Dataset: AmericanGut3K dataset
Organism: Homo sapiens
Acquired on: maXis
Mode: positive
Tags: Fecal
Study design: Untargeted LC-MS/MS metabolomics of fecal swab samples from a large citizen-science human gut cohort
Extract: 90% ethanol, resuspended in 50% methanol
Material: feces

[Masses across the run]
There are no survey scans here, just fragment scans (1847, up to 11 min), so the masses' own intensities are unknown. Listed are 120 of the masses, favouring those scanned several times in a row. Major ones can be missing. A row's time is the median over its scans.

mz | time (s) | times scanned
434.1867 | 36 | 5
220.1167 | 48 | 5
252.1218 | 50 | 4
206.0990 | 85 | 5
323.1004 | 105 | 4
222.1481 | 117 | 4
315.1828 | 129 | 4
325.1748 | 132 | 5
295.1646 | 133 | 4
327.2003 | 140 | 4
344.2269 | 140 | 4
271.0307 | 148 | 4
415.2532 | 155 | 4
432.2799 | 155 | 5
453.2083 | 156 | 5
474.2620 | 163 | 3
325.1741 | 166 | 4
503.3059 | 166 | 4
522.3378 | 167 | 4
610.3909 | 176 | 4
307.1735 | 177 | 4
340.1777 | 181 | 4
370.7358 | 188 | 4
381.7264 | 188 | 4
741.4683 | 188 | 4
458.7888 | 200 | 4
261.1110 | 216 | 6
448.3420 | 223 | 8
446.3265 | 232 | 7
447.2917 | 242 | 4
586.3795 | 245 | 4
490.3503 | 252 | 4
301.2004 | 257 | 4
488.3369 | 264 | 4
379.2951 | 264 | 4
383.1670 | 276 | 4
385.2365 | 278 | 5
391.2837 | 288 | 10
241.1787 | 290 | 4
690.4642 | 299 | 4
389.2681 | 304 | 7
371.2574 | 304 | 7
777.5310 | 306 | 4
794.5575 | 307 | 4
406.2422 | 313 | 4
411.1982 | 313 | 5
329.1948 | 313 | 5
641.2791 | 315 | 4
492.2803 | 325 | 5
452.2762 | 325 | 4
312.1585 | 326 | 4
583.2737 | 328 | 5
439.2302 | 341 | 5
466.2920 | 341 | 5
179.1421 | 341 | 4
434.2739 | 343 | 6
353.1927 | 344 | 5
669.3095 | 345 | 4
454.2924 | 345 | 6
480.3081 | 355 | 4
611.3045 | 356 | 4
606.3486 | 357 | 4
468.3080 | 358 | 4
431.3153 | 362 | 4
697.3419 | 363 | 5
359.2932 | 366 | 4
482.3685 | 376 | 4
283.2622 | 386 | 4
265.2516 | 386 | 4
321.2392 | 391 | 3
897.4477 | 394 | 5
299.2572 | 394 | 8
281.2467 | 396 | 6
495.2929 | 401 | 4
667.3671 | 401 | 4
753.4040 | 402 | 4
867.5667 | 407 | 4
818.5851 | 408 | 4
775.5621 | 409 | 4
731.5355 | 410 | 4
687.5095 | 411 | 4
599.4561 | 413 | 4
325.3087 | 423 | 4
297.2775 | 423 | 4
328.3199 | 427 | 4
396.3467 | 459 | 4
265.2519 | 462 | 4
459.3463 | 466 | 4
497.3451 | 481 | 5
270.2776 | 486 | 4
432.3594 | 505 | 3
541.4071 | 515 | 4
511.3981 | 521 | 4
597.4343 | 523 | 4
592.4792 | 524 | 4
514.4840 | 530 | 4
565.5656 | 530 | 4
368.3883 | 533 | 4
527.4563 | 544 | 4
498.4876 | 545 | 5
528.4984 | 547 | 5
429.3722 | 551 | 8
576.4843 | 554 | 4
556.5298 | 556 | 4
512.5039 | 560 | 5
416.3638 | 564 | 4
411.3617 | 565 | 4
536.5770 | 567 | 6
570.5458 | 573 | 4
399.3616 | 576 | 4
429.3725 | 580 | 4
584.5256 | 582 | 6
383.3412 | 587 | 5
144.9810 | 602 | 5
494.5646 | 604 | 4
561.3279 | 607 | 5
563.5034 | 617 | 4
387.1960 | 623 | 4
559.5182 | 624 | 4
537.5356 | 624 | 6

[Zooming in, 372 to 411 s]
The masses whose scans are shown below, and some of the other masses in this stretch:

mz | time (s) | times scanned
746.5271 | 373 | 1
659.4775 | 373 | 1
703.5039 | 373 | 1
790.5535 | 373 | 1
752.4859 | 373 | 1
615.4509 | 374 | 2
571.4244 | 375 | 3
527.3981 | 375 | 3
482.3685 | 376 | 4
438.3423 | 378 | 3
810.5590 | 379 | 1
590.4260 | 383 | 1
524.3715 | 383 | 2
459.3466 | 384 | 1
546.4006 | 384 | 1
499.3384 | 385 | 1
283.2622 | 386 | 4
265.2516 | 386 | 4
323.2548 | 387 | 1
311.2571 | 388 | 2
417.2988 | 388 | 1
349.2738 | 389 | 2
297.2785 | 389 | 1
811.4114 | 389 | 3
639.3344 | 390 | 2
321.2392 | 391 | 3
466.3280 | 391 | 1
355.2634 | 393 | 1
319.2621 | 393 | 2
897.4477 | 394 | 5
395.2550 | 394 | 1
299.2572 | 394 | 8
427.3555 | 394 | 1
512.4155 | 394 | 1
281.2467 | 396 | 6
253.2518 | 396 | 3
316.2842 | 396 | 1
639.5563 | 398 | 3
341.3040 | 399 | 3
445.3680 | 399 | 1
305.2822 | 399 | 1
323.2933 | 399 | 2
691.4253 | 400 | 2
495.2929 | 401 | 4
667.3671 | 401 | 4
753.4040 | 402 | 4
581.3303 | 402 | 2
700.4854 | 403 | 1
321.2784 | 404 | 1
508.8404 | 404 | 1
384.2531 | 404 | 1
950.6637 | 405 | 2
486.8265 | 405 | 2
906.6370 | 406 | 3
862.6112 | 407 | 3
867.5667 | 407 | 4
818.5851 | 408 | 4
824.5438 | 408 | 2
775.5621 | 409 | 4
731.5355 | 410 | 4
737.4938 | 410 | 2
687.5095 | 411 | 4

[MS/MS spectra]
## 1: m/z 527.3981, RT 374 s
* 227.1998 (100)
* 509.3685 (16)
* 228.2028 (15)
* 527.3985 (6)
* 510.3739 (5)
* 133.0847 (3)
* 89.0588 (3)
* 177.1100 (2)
Tentative composition C26H56NO9+. What was isolated is the M+1 isotope of that ion.

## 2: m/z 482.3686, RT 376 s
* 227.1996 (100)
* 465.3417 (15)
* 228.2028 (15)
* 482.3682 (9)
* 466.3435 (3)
[M+NH4]+ of C24H48O8; probably CCCCCCCCCCCC(=O)OCCOCCOCCOCCOCCOCCO or a near isomer.
Peak formulas, by exact mass:
  227.1996 C14H27O2+
  465.3417 C24H49O8+ (loss of NH3)
  482.3682 C24H52NO8+ (precursor)

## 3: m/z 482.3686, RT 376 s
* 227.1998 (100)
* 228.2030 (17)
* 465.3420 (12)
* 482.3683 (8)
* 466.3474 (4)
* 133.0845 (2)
[M+NH4]+ of C24H48O8; probably CCCCCCCCCCCC(=O)OCCOCCOCCOCCOCCOCCO or a near isomer.
Peak formulas, by exact mass:
  227.1998 C14H27O2+
  465.3420 C24H49O8+ (loss of NH3)
  482.3683 C24H52NO8+ (precursor)

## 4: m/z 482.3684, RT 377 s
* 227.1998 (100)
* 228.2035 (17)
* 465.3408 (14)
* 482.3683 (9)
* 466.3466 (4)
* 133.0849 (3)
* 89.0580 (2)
[M+NH4]+ of C24H48O8; probably CCCCCCCCCCCC(=O)OCCOCCOCCOCCOCCOCCO or a near isomer. Likely class: Fatty Acyls.
Peak formulas, by exact mass:
  227.1998 C14H27O2+
  465.3408 C24H49O8+ (loss of NH3)
  482.3683 C24H52NO8+ (precursor)

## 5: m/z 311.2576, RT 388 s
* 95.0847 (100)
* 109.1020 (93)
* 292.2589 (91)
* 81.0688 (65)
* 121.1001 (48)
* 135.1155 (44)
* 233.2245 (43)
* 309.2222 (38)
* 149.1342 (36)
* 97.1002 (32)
The ion is C19H35O3+. Likely class: Fatty Acyls.
Peak formulas, by exact mass:
  81.0688 C6H9+
  95.0847 C7H11+
  97.1002 C7H13+
  121.1001 C9H13+
  135.1155 C10H15+
  233.2245 C17H29+ (loss of C2H6O3)

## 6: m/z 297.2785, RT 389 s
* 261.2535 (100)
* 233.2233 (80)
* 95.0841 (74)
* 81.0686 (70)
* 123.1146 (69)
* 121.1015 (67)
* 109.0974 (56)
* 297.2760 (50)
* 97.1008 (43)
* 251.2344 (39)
The ion is C19H37O2+.
Peak formulas, by exact mass:
  81.0686 C6H9+
  95.0841 C7H11+
  97.1008 C7H13+
  121.1015 C9H13+
  123.1146 C9H15+
  233.2233 C17H29+
  251.2344 C17H31O+ (loss of C2H6O)
  297.2760 C19H37O2+ (precursor)

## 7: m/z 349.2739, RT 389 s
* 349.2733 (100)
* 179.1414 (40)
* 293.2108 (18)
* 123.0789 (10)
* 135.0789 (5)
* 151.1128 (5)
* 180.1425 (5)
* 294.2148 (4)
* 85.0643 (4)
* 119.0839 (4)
Tentative composition C22H37O3+.
Peak formulas, by exact mass:
  85.0643 C5H9O+
  119.0839 C9H11+
  123.0789 C8H11O+
  135.0789 C9H11O+
  179.1414 C12H19O+
  293.2108 C18H29O3+ (loss of C4H8)
  349.2733 C22H37O3+ (precursor)
Ranked candidates for C22H36O3 [M+H]+:
  12,15-Epoxy-13,14-dimethyleicosa-10,12,14-trienoic acid, CCCCCc1oc(C=CCCCCCCCCC(=O)O)c(C)c1C 0.06
  CCCC=Cc1oc(CCCCCCCCCCC(=O)O)c(C)c1C 0.05
  something else 0.89

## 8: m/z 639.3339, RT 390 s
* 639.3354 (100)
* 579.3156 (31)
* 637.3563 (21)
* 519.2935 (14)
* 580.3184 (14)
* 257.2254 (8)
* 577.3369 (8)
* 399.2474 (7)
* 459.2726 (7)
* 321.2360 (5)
Tentative composition C31H52NaO12+. A better scan would help confirm this.
Peak formulas, by exact mass:
  257.2254 C19H29+
  321.2360 C18H34NaO3+
  399.2474 C23H36NaO4+
  519.2935 C29H43O8+
  579.3156 C31H47O10+
  639.3354 C31H52NaO12+ (precursor)

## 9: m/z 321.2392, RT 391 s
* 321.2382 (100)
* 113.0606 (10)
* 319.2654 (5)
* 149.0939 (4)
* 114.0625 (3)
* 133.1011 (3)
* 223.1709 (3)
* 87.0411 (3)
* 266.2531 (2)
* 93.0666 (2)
Tentative composition C18H34NaO3+. A better scan would help confirm this.

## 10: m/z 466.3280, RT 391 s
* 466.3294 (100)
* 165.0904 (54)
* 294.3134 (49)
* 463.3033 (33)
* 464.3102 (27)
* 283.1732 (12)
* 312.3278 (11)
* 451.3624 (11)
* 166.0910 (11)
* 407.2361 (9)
The ion is C23H49NO6P+. A better scan would help confirm this.

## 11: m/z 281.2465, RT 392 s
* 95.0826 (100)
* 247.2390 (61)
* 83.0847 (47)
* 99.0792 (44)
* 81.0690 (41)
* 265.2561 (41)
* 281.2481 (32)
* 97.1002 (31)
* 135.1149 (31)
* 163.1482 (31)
The ion is C18H33O2+.

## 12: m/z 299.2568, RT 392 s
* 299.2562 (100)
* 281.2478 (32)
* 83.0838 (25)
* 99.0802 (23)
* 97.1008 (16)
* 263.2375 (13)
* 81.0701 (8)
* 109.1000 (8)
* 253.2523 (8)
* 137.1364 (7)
C18H35O3+; most likely C18H34O3 as [M+H]+. No structure assigned.
Peak formulas, by exact mass:
  81.0701 C6H9+
  83.0838 C6H11+
  97.1008 C7H13+
  99.0802 C6H11O+
  109.1000 C8H13+
  253.2523 C17H33O+ (loss of CH2O2)
  299.2562 C18H35O3+ (precursor)

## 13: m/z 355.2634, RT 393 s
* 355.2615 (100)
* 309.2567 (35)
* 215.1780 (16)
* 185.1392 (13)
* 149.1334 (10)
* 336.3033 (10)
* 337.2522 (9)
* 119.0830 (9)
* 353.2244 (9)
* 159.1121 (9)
Tentative composition C24H35O2+.

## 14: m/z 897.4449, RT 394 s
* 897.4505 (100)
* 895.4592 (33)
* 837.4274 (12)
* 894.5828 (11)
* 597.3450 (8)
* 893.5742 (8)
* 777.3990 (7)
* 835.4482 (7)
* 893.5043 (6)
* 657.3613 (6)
No confident formula. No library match.

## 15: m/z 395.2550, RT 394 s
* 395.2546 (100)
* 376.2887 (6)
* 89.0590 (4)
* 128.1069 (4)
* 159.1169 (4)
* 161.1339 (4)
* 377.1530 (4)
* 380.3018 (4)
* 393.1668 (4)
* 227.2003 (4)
The ion is C24H36NaO3+. This ion alone may not settle the call.

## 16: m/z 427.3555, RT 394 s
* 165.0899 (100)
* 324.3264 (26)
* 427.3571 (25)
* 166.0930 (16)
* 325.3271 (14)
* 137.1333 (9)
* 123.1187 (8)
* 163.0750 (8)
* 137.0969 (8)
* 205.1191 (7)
C29H47O2+; most likely C29H46O2 as [M+H]+. No structure assigned.
Peak formulas, by exact mass:
  163.0750 C10H11O2+
  165.0899 C10H13O2+
  427.3571 C29H47O2+ (precursor)
Ranked candidates for C29H46O2 [M+H]+:
  CC(C)=CCCC(C)=CCCC(C)CCCC1(C)CCc2c(C)c(O)c(C)c(C)c2O1 0.21
  C=CC(C(C)CCC=C(C)CCCC(C)C)C1(C)CCc2c(C)c(O)c(C)c(C)c2O1 0.05
  something else 0.74

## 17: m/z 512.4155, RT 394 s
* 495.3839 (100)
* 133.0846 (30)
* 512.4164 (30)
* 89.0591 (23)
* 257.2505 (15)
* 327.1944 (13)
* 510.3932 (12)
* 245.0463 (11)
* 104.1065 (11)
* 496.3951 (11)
Tentatively Dodecylheptaglycol, CCCCCCCCCCCCOCCOCCOCCOCCOCCOCCOCCO or a related isomer (C26H54O8, [M+NH4]+). Likely class: Organooxygen compounds. A better scan would help confirm this.
Peak formulas, by exact mass:
  89.0591 C4H9O2+
  133.0846 C6H13O3+
  495.3839 C26H55O8+ (loss of NH3)
  512.4164 C26H58NO8+ (precursor)

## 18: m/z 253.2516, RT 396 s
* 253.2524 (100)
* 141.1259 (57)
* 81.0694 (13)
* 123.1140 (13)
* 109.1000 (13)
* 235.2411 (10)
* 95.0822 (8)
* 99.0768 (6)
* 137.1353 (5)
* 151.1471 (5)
The ion is C17H33O+. A better scan would help confirm this.
Peak formulas, by exact mass:
  81.0694 C6H9+
  109.1000 C8H13+
  141.1259 C9H17O+
  151.1471 C11H19+
  235.2411 C17H31+ (loss of H2O)
  253.2524 C17H33O+ (precursor)
Ranked candidates for C17H32O [M+H]+:
  4-(4-pentylcyclohexyl)cyclohexan-1-ol, CCCCCC1CCC(C2CCC(O)CC2)CC1 0.14
  something else 0.86

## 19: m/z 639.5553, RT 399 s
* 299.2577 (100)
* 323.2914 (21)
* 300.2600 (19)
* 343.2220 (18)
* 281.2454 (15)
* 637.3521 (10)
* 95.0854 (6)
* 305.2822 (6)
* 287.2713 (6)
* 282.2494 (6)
Tentative composition C39H75O6+.
Peak formulas, by exact mass:
  95.0854 C7H11+
  281.2454 C18H33O2+
  287.2713 C21H35+
  299.2577 C18H35O3+
  305.2822 C21H37O+
  323.2914 C21H39O2+

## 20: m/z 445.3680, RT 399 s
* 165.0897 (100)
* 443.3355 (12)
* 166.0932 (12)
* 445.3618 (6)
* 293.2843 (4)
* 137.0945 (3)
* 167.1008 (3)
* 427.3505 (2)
C29H49O3+; most likely C29H48O3 as [M+H]+. No structure assigned.
Peak formulas, by exact mass:
  165.0897 C10H13O2+
  445.3618 C29H49O3+ (precursor)
Ranked candidates for C29H48O3 [M+H]+:
  Cc1c(C)c2c(c(C)c1O)CCC(C)(CCCC(C)CCCC(C)CCCC(C)C=O)O2 (in silico) 0.09
  Cc1c(C)c2c(c(C)c1O)CCC(C)(CCCC(C)CCCC(C)CCCC1(C)CO1)O2 (in silico) 0.04
  Cc1c(C)c2c(c(C)c1O)CC(=O)C(C)(CCCC(C)CCCC(C)CCCC(C)C)O2 0.03
  something else 0.84

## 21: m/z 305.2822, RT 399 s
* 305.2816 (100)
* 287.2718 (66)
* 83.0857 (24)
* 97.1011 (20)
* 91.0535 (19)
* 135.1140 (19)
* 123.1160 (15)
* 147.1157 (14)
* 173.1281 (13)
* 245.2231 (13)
The ion is C21H37O+.
Peak formulas, by exact mass:
  83.0857 C6H11+
  91.0535 C7H7+
  97.1011 C7H13+
  123.1160 C9H15+
  147.1157 C11H15+
  245.2231 C18H29+ (loss of C3H8O)
  287.2718 C21H35+ (loss of H2O)
  305.2816 C21H37O+ (precursor)

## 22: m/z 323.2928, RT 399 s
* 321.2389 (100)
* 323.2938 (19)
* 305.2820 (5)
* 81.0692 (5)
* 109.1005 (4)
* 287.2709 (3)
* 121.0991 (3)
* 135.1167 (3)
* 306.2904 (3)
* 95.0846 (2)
The ion is C21H39O2+. A better scan would help confirm this. Much of the strong signal is not assigned to this ion.

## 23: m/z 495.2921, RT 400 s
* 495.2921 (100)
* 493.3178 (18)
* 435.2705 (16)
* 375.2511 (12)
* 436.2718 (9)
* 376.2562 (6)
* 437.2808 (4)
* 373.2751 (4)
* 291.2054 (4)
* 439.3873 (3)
Tentative composition C25H44NaO8+.

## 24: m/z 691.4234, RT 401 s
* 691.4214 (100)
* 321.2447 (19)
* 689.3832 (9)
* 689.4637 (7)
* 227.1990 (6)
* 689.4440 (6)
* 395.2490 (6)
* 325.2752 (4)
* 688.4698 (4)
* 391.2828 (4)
Tentative composition C33H64NaO13+. This ion alone may not settle the call.

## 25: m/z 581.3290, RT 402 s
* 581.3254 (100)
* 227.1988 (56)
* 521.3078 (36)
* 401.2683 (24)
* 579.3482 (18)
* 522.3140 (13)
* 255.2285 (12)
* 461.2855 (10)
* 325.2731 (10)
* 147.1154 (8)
Tentative composition C31H49O10+. A better scan would help confirm this.
Peak formulas, by exact mass:
  147.1154 C11H15+
  227.1988 C14H27O2+
  255.2285 C16H31O2+
  325.2731 C20H37O3+
  401.2683 C25H37O4+
  461.2855 C27H41O6+
  521.3078 C29H45O8+ (loss of C2H4O2)
  581.3254 C31H49O10+ (precursor)

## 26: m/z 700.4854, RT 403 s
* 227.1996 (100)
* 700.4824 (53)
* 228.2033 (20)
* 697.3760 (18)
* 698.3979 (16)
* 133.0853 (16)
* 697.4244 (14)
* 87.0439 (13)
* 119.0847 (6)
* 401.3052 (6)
Tentatively CCCCCCCCCCCC(=O)OCCOCCOCCOCCOCCOCCOCCOCCOCCOCCOC(C)=O or a related isomer (C34H66O13, [M+NH4]+). A better scan would help confirm this.
Peak formulas, by exact mass:
  87.0439 C4H7O2+
  119.0847 C9H11+
  133.0853 C6H13O3+
  227.1996 C14H27O2+
  700.4824 C34H70NO13+ (precursor)

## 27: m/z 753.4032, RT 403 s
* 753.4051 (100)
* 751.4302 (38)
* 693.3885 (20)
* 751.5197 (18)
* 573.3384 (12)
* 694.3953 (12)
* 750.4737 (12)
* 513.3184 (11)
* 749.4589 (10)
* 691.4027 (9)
Precursor loses C6H12O6 to 573.3384. No confident formula. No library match.

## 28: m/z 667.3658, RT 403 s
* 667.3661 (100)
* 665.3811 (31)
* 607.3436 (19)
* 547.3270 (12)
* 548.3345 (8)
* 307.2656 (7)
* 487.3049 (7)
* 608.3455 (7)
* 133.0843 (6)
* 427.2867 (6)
Precursor loses C2H4O2 to 607.3436. No confident formula. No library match.

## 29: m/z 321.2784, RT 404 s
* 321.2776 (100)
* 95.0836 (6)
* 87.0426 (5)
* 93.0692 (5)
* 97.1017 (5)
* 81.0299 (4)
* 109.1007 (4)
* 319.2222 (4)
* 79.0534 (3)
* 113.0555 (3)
A weak lead: FA 21:3, C21H36O2, [M+H]+.
Peak formulas, by exact mass:
  79.0534 C6H7+
  87.0426 C4H7O2+
  93.0692 C7H9+
  95.0836 C7H11+
  97.1017 C7H13+
  109.1007 C8H13+
  321.2776 C21H37O2+ (precursor)

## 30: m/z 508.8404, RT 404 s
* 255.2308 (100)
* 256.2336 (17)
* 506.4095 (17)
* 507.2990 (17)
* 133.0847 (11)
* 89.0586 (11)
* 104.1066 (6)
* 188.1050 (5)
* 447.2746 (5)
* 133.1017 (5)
Low-mass fragments fit 104.1066 C5H14NO+, 89.0586 C4H9O2+. No confident formula. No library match.

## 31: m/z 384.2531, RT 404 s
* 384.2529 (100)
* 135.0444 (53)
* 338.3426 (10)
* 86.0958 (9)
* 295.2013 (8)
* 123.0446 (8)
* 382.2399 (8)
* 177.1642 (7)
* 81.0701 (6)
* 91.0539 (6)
The ion is C24H34NO3+. A better scan would help confirm this.

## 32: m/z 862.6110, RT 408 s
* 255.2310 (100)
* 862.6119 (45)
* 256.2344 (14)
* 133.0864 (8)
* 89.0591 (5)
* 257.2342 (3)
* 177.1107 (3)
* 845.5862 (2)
[M+NH4]+ of C42H84O16; probably CCCCCCCCCCCCCC(=O)OCCOCCOCCOCCOCCOCCOCCOCCOCCOCCOCCOCCOCCOCCO or a near isomer. Likely class: Fatty Acyls.
Peak formulas, by exact mass:
  89.0591 C4H9O2+
  255.2310 C16H31O2+
  862.6119 C42H88NO16+ (precursor)

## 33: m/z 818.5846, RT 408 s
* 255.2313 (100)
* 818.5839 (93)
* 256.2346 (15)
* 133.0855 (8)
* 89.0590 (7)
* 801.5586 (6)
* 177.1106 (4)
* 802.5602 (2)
[M+NH4]+ of C40H80O15; probably CCCCCCCCCCCCCC(=O)OCCOCCOCCOCCOCCOCCOCCOCCOCCOCCOCCOCCOCCO or a near isomer.
Peak formulas, by exact mass:
  89.0590 C4H9O2+
  133.0855 C6H13O3+
  255.2313 C16H31O2+
  818.5839 C40H84NO15+ (precursor)

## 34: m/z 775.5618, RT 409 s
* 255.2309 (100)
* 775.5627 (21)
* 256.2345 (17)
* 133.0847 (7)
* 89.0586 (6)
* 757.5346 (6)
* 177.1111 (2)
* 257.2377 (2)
Tentative composition C39H81O14+. What was isolated is the M+2 isotope of that ion.

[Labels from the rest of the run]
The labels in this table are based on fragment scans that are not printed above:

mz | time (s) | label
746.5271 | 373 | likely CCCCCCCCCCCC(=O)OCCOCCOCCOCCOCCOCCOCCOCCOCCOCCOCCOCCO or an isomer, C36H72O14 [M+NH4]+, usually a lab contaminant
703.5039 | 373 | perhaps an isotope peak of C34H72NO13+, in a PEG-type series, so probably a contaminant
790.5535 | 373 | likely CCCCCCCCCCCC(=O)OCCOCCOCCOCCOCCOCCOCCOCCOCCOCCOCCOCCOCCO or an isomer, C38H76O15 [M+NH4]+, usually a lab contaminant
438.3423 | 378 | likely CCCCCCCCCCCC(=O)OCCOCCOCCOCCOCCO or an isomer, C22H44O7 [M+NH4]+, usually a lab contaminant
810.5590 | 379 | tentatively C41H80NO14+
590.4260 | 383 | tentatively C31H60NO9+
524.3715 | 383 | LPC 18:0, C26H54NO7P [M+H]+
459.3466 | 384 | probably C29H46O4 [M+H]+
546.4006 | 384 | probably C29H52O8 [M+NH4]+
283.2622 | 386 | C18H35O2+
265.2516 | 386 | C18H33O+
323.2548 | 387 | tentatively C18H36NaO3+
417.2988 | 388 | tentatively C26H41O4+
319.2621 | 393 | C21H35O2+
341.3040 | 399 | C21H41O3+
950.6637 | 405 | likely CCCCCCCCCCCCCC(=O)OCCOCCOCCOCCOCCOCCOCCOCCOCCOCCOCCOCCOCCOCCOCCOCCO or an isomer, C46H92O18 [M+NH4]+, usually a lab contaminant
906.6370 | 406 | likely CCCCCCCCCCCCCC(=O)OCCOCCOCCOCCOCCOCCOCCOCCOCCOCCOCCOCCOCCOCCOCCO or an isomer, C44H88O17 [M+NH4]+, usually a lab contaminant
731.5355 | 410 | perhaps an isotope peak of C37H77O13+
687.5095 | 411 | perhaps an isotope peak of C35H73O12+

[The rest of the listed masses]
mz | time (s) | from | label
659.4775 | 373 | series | probably an ethoxylated polymer, in a series with steps of C2H4O
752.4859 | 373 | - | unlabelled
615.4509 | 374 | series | probably an ethoxylated polymer, in a series with steps of C2H4O
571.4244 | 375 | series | probably an ethoxylated polymer, in a series with steps of C2H4O
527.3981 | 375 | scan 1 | perhaps an isotope peak of C26H56NO9+, in a PEG-type series, so probably a contaminant
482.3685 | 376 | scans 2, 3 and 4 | likely CCCCCCCCCCCC(=O)OCCOCCOCCOCCOCCOCCO or an isomer, C24H48O8 [M+NH4]+, usually a lab contaminant
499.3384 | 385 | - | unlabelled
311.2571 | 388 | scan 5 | C19H35O3+
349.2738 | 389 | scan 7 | tentatively C22H37O3+
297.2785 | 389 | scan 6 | C19H37O2+
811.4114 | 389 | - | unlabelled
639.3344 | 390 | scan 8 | tentatively C31H52NaO12+
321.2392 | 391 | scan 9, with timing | probably [M+Na]+ of the molecule that gives 299.2572 (C18H34O3)
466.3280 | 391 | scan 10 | probably C23H49NO6P+
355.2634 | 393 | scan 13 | tentatively C24H35O2+
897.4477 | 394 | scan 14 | unlabelled
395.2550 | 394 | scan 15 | probably C24H36NaO3+
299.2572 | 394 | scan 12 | probably C18H34O3 [M+H]+
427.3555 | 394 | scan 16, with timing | probably [M+H-H2O]+ of the molecule that gives 445.3680 (C29H48O3)
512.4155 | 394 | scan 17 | tentatively Dodecylheptaglycol or an isomer, C26H54O8 [M+NH4]+, usually a lab contaminant
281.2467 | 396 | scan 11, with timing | probably [M+H-H2O]+ of the molecule that gives 299.2572 (C18H34O3)
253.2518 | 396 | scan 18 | probably C17H33O+
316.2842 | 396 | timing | probably [M+NH4]+ of the molecule that gives 299.2572 (C18H34O3)
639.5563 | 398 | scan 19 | tentatively C39H75O6+
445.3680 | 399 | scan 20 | probably C29H48O3 [M+H]+
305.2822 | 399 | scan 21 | C21H37O+
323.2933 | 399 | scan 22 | probably C21H39O2+ (the spectrum may be mixed)
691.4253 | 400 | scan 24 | tentatively C33H64NaO13+
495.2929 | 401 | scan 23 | tentatively C25H44NaO8+
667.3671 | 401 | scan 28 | unlabelled
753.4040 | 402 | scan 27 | unlabelled
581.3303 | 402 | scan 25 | tentatively C31H49O10+
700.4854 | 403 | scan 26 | tentatively CCCCCCCCCCCC(=O)OCCOCCOCCOCCOCCOCCOCCOCCOCCOCCOC(C)=O or an isomer, C34H66O13 [M+NH4]+, usually a lab contaminant
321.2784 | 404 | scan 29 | tentatively FA 21:3, C21H36O2 [M+H]+
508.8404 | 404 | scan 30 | unlabelled
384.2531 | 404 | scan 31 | probably C24H34NO3+
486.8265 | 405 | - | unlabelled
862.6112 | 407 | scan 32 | likely CCCCCCCCCCCCCC(=O)OCCOCCOCCOCCOCCOCCOCCOCCOCCOCCOCCOCCOCCOCCO or an isomer, C42H84O16 [M+NH4]+, usually a lab contaminant
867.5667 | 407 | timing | probably [M+Na]+ of the molecule that gives 862.6112 (C42H84O16), usually a lab contaminant
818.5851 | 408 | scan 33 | likely CCCCCCCCCCCCCC(=O)OCCOCCOCCOCCOCCOCCOCCOCCOCCOCCOCCOCCOCCO or an isomer, C40H80O15 [M+NH4]+, usually a lab contaminant
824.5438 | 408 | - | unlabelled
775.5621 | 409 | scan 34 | perhaps an isotope peak of C39H81O14+
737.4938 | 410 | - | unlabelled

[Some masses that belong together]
- At 394 s, 4 masses probably come from one molecule, C18H34O3: 299.2572 [M+H]+, 321.2392 [M+Na]+, 316.2842 [M+NH4]+ and 281.2467 [M+H-H2O]+.
- At 399 s, 2 masses probably come from one molecule, C29H48O3: 445.3680 [M+H]+ and 427.3555 [M+H-H2O]+.
- At 407 s, 2 masses probably come from one molecule, likely CCCCCCCCCCCCCC(=O)OCCOCCOCCOCCOCCOCCOCCOCCOCCOCCOCCOCCOCCOCCO or an isomer (C42H84O16), usually a lab contaminant: 862.6112 [M+NH4]+ and 867.5667 [M+Na]+.